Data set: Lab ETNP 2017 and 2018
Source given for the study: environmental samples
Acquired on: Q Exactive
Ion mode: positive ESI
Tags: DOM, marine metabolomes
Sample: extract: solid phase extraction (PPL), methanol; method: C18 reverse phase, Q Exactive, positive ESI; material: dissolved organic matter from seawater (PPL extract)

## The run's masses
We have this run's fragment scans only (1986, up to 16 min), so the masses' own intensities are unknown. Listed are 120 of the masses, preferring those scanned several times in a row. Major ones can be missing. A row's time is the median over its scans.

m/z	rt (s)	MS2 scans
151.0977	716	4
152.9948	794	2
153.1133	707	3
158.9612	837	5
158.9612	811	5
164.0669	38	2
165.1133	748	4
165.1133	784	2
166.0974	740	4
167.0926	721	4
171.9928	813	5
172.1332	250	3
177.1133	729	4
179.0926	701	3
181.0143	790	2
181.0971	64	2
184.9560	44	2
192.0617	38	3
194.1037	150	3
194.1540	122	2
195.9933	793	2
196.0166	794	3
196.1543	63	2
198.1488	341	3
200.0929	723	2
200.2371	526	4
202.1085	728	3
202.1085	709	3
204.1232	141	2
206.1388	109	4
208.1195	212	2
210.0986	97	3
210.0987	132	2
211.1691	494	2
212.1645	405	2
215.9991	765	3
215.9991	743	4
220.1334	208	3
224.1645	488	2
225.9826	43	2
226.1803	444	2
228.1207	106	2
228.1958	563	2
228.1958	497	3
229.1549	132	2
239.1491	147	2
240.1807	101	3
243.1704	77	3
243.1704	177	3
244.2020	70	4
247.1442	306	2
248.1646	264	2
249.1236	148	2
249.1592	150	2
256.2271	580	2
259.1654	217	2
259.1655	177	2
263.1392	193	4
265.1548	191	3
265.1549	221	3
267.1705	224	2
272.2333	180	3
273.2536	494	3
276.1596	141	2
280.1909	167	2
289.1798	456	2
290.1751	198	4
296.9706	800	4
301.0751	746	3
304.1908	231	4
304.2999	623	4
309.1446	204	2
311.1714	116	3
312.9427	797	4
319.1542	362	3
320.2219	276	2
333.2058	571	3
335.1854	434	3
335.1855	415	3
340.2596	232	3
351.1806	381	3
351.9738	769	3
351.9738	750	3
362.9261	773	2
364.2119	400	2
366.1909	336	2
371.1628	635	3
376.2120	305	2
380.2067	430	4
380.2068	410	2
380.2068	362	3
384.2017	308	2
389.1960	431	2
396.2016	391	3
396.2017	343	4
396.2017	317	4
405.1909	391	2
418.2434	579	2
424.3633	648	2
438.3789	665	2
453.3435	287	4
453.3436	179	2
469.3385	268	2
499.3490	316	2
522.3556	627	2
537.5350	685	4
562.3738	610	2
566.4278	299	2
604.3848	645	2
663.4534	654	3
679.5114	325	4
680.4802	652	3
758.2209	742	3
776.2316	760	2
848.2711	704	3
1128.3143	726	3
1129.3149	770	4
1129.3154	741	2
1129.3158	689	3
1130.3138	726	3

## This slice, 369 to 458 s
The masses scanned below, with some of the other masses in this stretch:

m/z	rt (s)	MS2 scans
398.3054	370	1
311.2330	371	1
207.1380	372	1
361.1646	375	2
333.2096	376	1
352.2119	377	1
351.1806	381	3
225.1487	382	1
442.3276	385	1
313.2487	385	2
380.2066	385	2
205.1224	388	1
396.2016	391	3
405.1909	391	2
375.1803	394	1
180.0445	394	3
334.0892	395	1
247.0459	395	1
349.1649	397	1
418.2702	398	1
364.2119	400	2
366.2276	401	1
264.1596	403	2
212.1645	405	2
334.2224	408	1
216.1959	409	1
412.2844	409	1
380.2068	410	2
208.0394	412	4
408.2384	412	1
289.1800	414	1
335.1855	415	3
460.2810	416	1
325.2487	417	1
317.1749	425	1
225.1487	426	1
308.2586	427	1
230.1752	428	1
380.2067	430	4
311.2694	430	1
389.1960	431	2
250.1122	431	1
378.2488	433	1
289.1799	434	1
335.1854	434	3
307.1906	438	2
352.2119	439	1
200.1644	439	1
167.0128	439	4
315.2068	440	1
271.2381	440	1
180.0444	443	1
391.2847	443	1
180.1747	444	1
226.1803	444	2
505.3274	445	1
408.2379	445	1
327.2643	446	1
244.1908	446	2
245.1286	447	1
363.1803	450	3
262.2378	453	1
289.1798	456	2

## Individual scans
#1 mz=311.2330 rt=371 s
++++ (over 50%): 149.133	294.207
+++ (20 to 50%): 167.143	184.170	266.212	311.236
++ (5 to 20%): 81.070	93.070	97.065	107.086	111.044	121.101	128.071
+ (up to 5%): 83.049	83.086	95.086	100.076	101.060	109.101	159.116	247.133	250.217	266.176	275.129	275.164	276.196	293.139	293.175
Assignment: Best ion formula, uncertain: C17H31N2O3+. Confidence 0.82.
Peak assignments:
- 311.236 = C17H31N2O3+ precursor
- 294.207 = C17H28NO3+ (loss of NH3)
- 276.196 = C17H26NO2+ (loss of H2O + NH3)
- 266.212 = C16H28NO2+ (loss of CH3NO)
- 184.170 = C11H22NO+
- 167.143 = C11H19O+
- 149.133 = C11H17+
- 128.071 = C6H10NO2+
- 121.101 = C9H13+
- 111.044 = C6H7O2+
- 109.101 = C8H13+
- 107.086 = C8H11+
- 101.060 = C5H9O2+
- 97.065 = C6H9O+
- 93.070 = C7H9+
- 81.070 = C6H9+

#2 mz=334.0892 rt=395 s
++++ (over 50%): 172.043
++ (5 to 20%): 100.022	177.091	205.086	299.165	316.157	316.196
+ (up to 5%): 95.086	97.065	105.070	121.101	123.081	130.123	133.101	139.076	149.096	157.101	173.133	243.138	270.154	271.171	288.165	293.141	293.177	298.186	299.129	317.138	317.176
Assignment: Best ion formula, uncertain: C12H20N3O4S2+. Confidence 0.60.
Peak assignments:
- 177.091 = C11H13O2+
- 172.043 = C7H10NO2S+
- 130.123 = C7H16NO+
- 100.022 = C4H6NS+

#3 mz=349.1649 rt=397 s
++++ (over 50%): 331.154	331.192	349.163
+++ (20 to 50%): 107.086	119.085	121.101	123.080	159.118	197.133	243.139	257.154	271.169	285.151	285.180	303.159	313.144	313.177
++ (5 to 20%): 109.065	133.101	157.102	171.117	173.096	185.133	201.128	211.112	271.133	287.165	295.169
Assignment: Likely formula C19H24O6 ([M+H]+, ion C19H25O6+). Confidence 0.86.
Peak assignments:
- 349.163 = C19H25O6+ precursor
- 331.154 = C19H23O5+ (loss of H2O)
- 313.144 = C19H21O4+ (loss of 2 H2O)
- 303.159 = C18H23O4+ (loss of CH2O2)
- 287.165 = C18H23O3+ (loss of CH2O3)
- 271.169 = C18H23O2+ (loss of CH2O4)
- 271.133 = C17H19O3+ (loss of C2H6O3)
- 257.154 = C17H21O2+ (loss of C2H4O4)
- 211.112 = C15H15O+
- 201.128 = C14H17O+
- 197.133 = C15H17+
- 185.133 = C14H17+
- 173.096 = C12H13O+
- 171.117 = C13H15+
- 157.102 = C12H13+
- 133.101 = C10H13+
- 123.080 = C8H11O+
- 121.101 = C9H13+
- 119.085 = C9H11+
- 109.065 = C7H9O+
- 107.086 = C8H11+

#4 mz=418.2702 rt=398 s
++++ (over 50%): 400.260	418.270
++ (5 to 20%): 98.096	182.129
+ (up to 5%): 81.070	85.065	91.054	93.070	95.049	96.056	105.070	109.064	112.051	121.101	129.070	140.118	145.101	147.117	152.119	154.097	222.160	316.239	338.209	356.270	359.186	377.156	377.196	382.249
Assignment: Likely formula C23H35N3O4 ([M+H]+, ion C23H36N3O4+). Confidence 0.89.
Peak assignments:
- 418.270 = C23H36N3O4+ precursor
- 400.260 = C23H34N3O3+ (loss of H2O)
- 182.129 = C9H16N3O+
- 154.097 = C7H12N3O+
- 140.118 = C7H14N3+
- 98.096 = C6H12N+
- 81.070 = C6H9+

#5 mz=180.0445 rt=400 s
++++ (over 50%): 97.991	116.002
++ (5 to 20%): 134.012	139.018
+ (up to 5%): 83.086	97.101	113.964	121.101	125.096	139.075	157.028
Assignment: Reads as calcium adduct ion (CaC6H10N3O+). Confidence 0.90.

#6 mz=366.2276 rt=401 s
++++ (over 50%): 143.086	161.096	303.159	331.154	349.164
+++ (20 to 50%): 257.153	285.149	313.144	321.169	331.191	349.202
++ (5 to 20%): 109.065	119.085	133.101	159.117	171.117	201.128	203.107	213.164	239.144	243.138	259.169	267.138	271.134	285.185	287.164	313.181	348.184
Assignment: Likely formula C20H28O5 ([M+NH4]+, ion C20H32NO5+). Confidence 0.92.
Peak assignments:
- 349.202 = C20H29O5+ (loss of NH3)
- 331.191 = C20H27O4+ (loss of H2O + NH3)
- 321.169 = C18H25O5+ (loss of C2H7N)
- 313.181 = C20H25O3+ (loss of 2 H2O + NH3)
- 303.159 = C18H23O4+
- 287.164 = C18H23O3+
- 285.185 = C19H25O2+
- 285.149 = C18H21O3+
- 267.138 = C18H19O2+
- 259.169 = C17H23O2+
- 257.153 = C17H21O2+
- 239.144 = C17H19O+
- 213.164 = C16H21+
- 203.107 = C13H15O2+
- 201.128 = C14H17O+
- 171.117 = C13H15+
- 161.096 = C11H13O+
- 159.117 = C12H15+
- 143.086 = C11H11+
- 133.101 = C10H13+
- 119.085 = C9H11+
- 109.065 = C7H9O+

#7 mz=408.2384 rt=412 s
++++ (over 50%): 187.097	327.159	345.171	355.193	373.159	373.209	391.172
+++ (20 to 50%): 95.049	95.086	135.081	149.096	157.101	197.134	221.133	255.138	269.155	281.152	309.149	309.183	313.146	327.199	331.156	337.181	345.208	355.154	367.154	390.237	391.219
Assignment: Ion formula C22H34NO6+; adduct and structure open. A better scan would help confirm this.

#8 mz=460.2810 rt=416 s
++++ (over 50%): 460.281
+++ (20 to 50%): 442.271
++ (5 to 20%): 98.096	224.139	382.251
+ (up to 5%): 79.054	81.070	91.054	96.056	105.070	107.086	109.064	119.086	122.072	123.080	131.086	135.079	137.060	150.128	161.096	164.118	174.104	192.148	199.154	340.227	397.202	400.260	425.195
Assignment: Likely formula C25H37N3O5 ([M+H]+, ion C25H38N3O5+). Confidence 0.91.
Peak assignments:
- 460.281 = C25H38N3O5+ precursor
- 442.271 = C25H36N3O4+ (loss of H2O)
- 400.260 = C23H34N3O3+ (loss of C2H4O2)
- 340.227 = C22H30NO2+
- 224.139 = C11H18N3O2+
- 161.096 = C11H13O+
- 150.128 = C10H16N+
- 137.060 = C8H9O2+
- 131.086 = C10H11+
- 123.080 = C8H11O+
- 122.072 = C6H8N3+
- 119.086 = C9H11+
- 109.064 = C7H9O+
- 107.086 = C8H11+
- 105.070 = C8H9+
- 98.096 = C6H12N+
- 96.056 = C4H6N3+
- 91.054 = C7H7+
- 81.070 = C6H9+

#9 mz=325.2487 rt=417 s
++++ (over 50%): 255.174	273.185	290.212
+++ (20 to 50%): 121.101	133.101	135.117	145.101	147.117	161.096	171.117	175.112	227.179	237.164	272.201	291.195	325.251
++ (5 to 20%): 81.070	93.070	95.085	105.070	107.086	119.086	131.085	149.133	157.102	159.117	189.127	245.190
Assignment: Best ion formula, uncertain: C18H33N2O3+. A better scan would help confirm this. Confidence 0.72.
Peak assignments:
- 325.251 = C18H33N2O3+ precursor
- 290.212 = C18H28NO2+ (loss of H2O + NH3)
- 272.201 = C18H26NO+ (loss of 2 H2O + NH3)
- 245.190 = C17H25O+
- 227.179 = C17H23+
- 175.112 = C12H15O+
- 171.117 = C13H15+
- 161.096 = C11H13O+
- 159.117 = C12H15+
- 157.102 = C12H13+
- 149.133 = C11H17+
- 147.117 = C11H15+
- 145.101 = C11H13+
- 135.117 = C10H15+
- 133.101 = C10H13+
- 131.085 = C10H11+
- 121.101 = C9H13+
- 119.086 = C9H11+
- 107.086 = C8H11+
- 105.070 = C8H9+
- 95.085 = C7H11+
- 93.070 = C7H9+
- 81.070 = C6H9+

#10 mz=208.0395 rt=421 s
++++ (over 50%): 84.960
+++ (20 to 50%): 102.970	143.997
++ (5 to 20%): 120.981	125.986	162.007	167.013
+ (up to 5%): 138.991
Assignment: Reads as calcium adduct ion (CaC7H10N3O2+). Confidence 0.80.

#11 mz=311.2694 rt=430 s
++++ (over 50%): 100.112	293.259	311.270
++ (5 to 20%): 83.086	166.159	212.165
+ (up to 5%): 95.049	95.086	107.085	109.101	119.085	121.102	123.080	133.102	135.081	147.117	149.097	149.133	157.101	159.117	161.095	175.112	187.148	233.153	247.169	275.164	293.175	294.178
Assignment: Ion formula C18H35N2O2+; adduct and structure open. Confidence 1.00.
Peak assignments:
- 311.270 = C18H35N2O2+ precursor
- 293.259 = C18H33N2O+ (loss of H2O)
- 212.165 = C12H22NO2+ (loss of C6H13N)
- 166.159 = C11H20N+
- 100.112 = C6H14N+
- 83.086 = C6H11+

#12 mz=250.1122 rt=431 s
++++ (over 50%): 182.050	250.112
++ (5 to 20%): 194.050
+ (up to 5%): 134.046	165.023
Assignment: Tentatively N-(3-methylbut-2-enyl)-2-methylsulfanyl-7H-purin-6-amine, CSc1nc(NCC=C(C)C)c2[nH]cnc2n1 (C11H15N5S, [M+H]+). Confidence 0.61.
Peak assignments:
- 250.112 = C11H16N5S+ precursor
- 194.050 = C7H8N5S+ (loss of C4H8)
- 182.050 = C6H8N5S+ (loss of C5H8)
Ranked candidates for C11H15N5S [M+H]+:
- N-(3-methylbut-2-enyl)-2-methylsulfanyl-7H-purin-6-amine, CSc1nc(NCC=C(C)C)c2[nH]cnc2n1, p=0.61
- not listed, p=0.39

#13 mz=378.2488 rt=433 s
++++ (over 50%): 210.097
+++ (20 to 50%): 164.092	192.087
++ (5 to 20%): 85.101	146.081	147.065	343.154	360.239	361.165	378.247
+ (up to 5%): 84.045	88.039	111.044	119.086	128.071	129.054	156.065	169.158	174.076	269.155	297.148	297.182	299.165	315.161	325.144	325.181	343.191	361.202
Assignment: Likely formula C18H35NO7 ([M+H]+, ion C18H36NO7+). Confidence 0.97.
Peak assignments:
- 378.247 = C18H36NO7+ precursor
- 360.239 = C18H34NO6+ (loss of H2O)
- 210.097 = C7H16NO6+
- 192.087 = C7H14NO5+
- 174.076 = C7H12NO4+
- 164.092 = C6H14NO4+
- 147.065 = C6H11O4+
- 146.081 = C6H12NO3+
- 85.101 = C6H13+

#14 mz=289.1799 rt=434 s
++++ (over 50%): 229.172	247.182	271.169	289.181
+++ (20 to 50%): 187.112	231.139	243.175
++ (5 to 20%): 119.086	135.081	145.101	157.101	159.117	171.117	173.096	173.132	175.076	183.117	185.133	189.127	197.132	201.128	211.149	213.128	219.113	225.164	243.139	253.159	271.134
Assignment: Best ion formula, uncertain: C18H25O3+. Confidence 0.65.
Peak assignments:
- 289.181 = C18H25O3+ precursor
- 271.169 = C18H23O2+ (loss of H2O)
- 253.159 = C18H21O+ (loss of 2 H2O)
- 243.175 = C17H23O+ (loss of CH2O2)
- 243.139 = C16H19O2+ (loss of C2H6O)
- 231.139 = C15H19O2+ (loss of C3H6O)
- 225.164 = C17H21+ (loss of CH2O2 + H2O)
- 213.128 = C15H17O+ (loss of C3H8O2)
- 211.149 = C16H19+ (loss of C2H6O3)
- 201.128 = C14H17O+ (loss of C4H8O2)
- 197.132 = C15H17+ (loss of C3H8O3)
- 189.127 = C13H17O+
- 187.112 = C13H15O+
- 185.133 = C14H17+
- 183.117 = C14H15+
- 175.076 = C11H11O2+
- 173.132 = C13H17+
- 173.096 = C12H13O+
- 171.117 = C13H15+
- 159.117 = C12H15+
- 157.101 = C12H13+
- 145.101 = C11H13+
- 135.081 = C9H11O+
- 119.086 = C9H11+

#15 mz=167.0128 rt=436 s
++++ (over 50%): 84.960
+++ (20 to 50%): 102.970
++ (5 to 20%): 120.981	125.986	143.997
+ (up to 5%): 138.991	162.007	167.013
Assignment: Likely inorganic or metal-containing ion. Confidence 0.80.

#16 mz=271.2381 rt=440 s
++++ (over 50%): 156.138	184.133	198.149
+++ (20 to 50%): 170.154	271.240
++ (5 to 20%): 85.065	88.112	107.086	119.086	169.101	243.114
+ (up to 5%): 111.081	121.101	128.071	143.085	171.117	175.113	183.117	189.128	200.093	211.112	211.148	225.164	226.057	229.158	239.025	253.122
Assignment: Likely formula C15H30N2O2 ([M+H]+, ion C15H31N2O2+). Confidence 0.97.
Peak assignments:
- 271.240 = C15H31N2O2+ precursor
- 198.149 = C11H20NO2+ (loss of C4H11N)
- 184.133 = C10H18NO2+ (loss of C5H13N)
- 170.154 = C10H20NO+
- 156.138 = C9H18NO+
- 119.086 = C9H11+
- 107.086 = C8H11+
- 88.112 = C5H14N+
- 85.065 = C5H9O+
Ranked candidates for C15H30N2O2 [M+H]+:
- CCCCCNC(=O)CCCCC(=O)NCCCC (in silico), p=0.15
- not listed, p=0.85

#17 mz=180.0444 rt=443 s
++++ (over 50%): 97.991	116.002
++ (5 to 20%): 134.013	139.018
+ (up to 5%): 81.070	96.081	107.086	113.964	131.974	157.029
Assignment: Reads as calcium adduct ion (CaC6H10N3O+). Confidence 0.79.

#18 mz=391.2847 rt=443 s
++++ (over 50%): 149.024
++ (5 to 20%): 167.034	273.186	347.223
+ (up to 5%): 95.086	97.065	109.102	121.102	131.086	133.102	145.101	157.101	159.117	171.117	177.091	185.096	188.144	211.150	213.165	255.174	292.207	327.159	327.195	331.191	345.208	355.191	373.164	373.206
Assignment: Likely formula C24H38O4 ([M+H]+, ion C24H39O4+). Confidence 0.94. Class: Benzene and substituted derivatives.
Peak assignments:
- 347.223 = C21H31O4+ (loss of C3H8)
- 167.034 = C8H7O4+
- 149.024 = C8H5O3+

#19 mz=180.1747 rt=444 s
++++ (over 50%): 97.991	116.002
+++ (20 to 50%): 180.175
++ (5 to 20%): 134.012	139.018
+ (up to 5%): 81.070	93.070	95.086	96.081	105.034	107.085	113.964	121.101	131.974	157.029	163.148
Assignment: Ion formula C12H22N+; adduct and structure open. A better scan would help confirm this. Much of the strong signal is not assigned to this ion.

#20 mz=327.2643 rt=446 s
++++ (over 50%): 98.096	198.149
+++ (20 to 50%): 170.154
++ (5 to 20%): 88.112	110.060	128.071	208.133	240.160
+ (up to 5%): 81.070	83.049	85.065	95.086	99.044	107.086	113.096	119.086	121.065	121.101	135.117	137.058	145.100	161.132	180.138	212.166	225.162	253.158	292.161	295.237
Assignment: Likely formula C18H34N2O3 ([M+H]+, ion C18H35N2O3+). Confidence 0.88.
Peak assignments:
- 240.160 = C13H22NO3+ (loss of C5H13N)
- 198.149 = C11H20NO2+
- 170.154 = C10H20NO+
- 128.071 = C6H10NO2+
- 110.060 = C6H8NO+
- 98.096 = C6H12N+
- 88.112 = C5H14N+
- 85.065 = C5H9O+

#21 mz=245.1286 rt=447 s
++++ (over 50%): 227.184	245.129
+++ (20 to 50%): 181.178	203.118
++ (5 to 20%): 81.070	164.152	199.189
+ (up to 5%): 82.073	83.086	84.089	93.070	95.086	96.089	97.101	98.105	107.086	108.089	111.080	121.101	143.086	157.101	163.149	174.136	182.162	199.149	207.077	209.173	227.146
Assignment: Best ion formula, uncertain: C14H17N2O2+. A better scan would help confirm this.

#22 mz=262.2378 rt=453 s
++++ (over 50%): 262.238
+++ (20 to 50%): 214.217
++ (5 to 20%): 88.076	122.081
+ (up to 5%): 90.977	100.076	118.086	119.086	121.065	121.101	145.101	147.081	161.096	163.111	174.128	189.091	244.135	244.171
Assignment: Likely formula C14H31NO3 ([M+H]+, ion C14H32NO3+). Confidence 0.78.
Peak assignments:
- 262.238 = C14H32NO3+ precursor
- 214.217 = C13H28NO+ (loss of CH4O2)
- 122.081 = C4H12NO3+
- 118.086 = C5H12NO2+
- 100.076 = C5H10NO+
- 88.076 = C4H10NO+
Ranked candidates for C14H31NO3 [M+H]+:
- N,N-bis(2-hydroxyethyl)decan-1-amine oxide, CCCCCCCCCC[N+]([O-])(CCO)CCO, p=0.21
- not listed, p=0.79

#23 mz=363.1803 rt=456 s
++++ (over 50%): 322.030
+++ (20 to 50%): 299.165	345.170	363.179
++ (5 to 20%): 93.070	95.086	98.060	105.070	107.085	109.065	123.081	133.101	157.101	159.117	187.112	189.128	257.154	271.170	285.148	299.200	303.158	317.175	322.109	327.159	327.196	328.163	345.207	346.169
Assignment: Likely formula C20H26O6 ([M+H]+, ion C20H27O6+).

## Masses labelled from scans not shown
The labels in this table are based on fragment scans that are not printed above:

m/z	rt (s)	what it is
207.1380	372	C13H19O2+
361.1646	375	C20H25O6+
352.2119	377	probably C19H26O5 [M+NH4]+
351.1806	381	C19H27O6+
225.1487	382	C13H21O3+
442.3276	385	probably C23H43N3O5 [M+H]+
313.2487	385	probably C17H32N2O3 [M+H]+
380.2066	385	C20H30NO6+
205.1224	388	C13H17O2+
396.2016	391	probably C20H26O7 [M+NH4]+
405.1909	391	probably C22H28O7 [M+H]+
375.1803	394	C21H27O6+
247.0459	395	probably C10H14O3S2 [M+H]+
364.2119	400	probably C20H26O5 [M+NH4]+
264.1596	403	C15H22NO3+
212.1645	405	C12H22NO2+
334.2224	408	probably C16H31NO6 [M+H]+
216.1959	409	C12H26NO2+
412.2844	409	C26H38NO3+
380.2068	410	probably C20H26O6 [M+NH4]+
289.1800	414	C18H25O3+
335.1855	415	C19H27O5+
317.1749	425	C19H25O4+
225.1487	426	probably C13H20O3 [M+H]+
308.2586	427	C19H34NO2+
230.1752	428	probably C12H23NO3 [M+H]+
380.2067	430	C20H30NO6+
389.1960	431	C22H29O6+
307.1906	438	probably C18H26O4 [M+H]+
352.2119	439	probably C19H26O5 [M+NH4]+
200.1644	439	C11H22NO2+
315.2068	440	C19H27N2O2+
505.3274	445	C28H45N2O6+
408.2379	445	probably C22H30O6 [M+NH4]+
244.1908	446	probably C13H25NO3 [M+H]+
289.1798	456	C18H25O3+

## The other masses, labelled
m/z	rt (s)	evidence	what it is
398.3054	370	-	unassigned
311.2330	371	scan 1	tentatively C17H31N2O3+
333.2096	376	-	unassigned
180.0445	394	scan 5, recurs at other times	probably a calcium adduct ion (perhaps background, or a peak's tail)
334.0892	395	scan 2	tentatively C12H20N3O4S2+
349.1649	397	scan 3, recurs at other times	probably C19H24O6 [M+H]+ (perhaps background, or a peak's tail)
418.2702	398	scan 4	probably C23H35N3O4 [M+H]+
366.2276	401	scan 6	probably C20H28O5 [M+NH4]+
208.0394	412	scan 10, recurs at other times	probably a calcium adduct ion (perhaps background, or a peak's tail)
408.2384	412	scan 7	probably C22H34NO6+
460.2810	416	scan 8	probably C25H37N3O5 [M+H]+
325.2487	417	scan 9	tentatively C18H33N2O3+
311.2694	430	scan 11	C18H35N2O2+
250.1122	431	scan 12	tentatively N-(3-methylbut-2-enyl)-2-methylsulfanyl-7H-purin-6-amine, C11H15N5S [M+H]+
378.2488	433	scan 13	probably C18H35NO7 [M+H]+
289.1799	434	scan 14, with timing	probably [M+H-H2O]+ of the molecule that gives 307.1906 (C18H26O4)
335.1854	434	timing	probably [M+H]+ of the molecule that gives 352.2119 (C19H26O5)
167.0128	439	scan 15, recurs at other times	probably an inorganic or metal-containing ion (perhaps background, or a peak's tail)
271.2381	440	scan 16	probably C15H30N2O2 [M+H]+
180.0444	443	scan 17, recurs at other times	probably a calcium adduct ion (perhaps background, or a peak's tail)
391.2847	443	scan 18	probably C24H38O4 [M+H]+
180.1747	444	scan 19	probably C12H22N+ (the spectrum may be mixed)
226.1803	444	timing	probably [M+H-H2O]+ of the molecule that gives 244.1908 (C13H25NO3)
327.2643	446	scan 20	probably C18H34N2O3 [M+H]+
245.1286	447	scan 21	tentatively C14H17N2O2+
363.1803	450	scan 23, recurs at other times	probably C20H26O6 [M+H]+ (perhaps background, or a peak's tail)
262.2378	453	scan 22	probably C14H31NO3 [M+H]+

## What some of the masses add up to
- At 438 s, 2 masses probably come from one molecule, C18H26O4: 307.1906 [M+H]+ and 289.1799 [M+H-H2O]+.
- At 439 s, 2 masses probably come from one molecule, C19H26O5: 352.2119 [M+NH4]+ and 335.1854 [M+H]+.
- At 446 s, 2 masses probably come from one molecule, C13H25NO3: 244.1908 [M+H]+ and 226.1803 [M+H-H2O]+.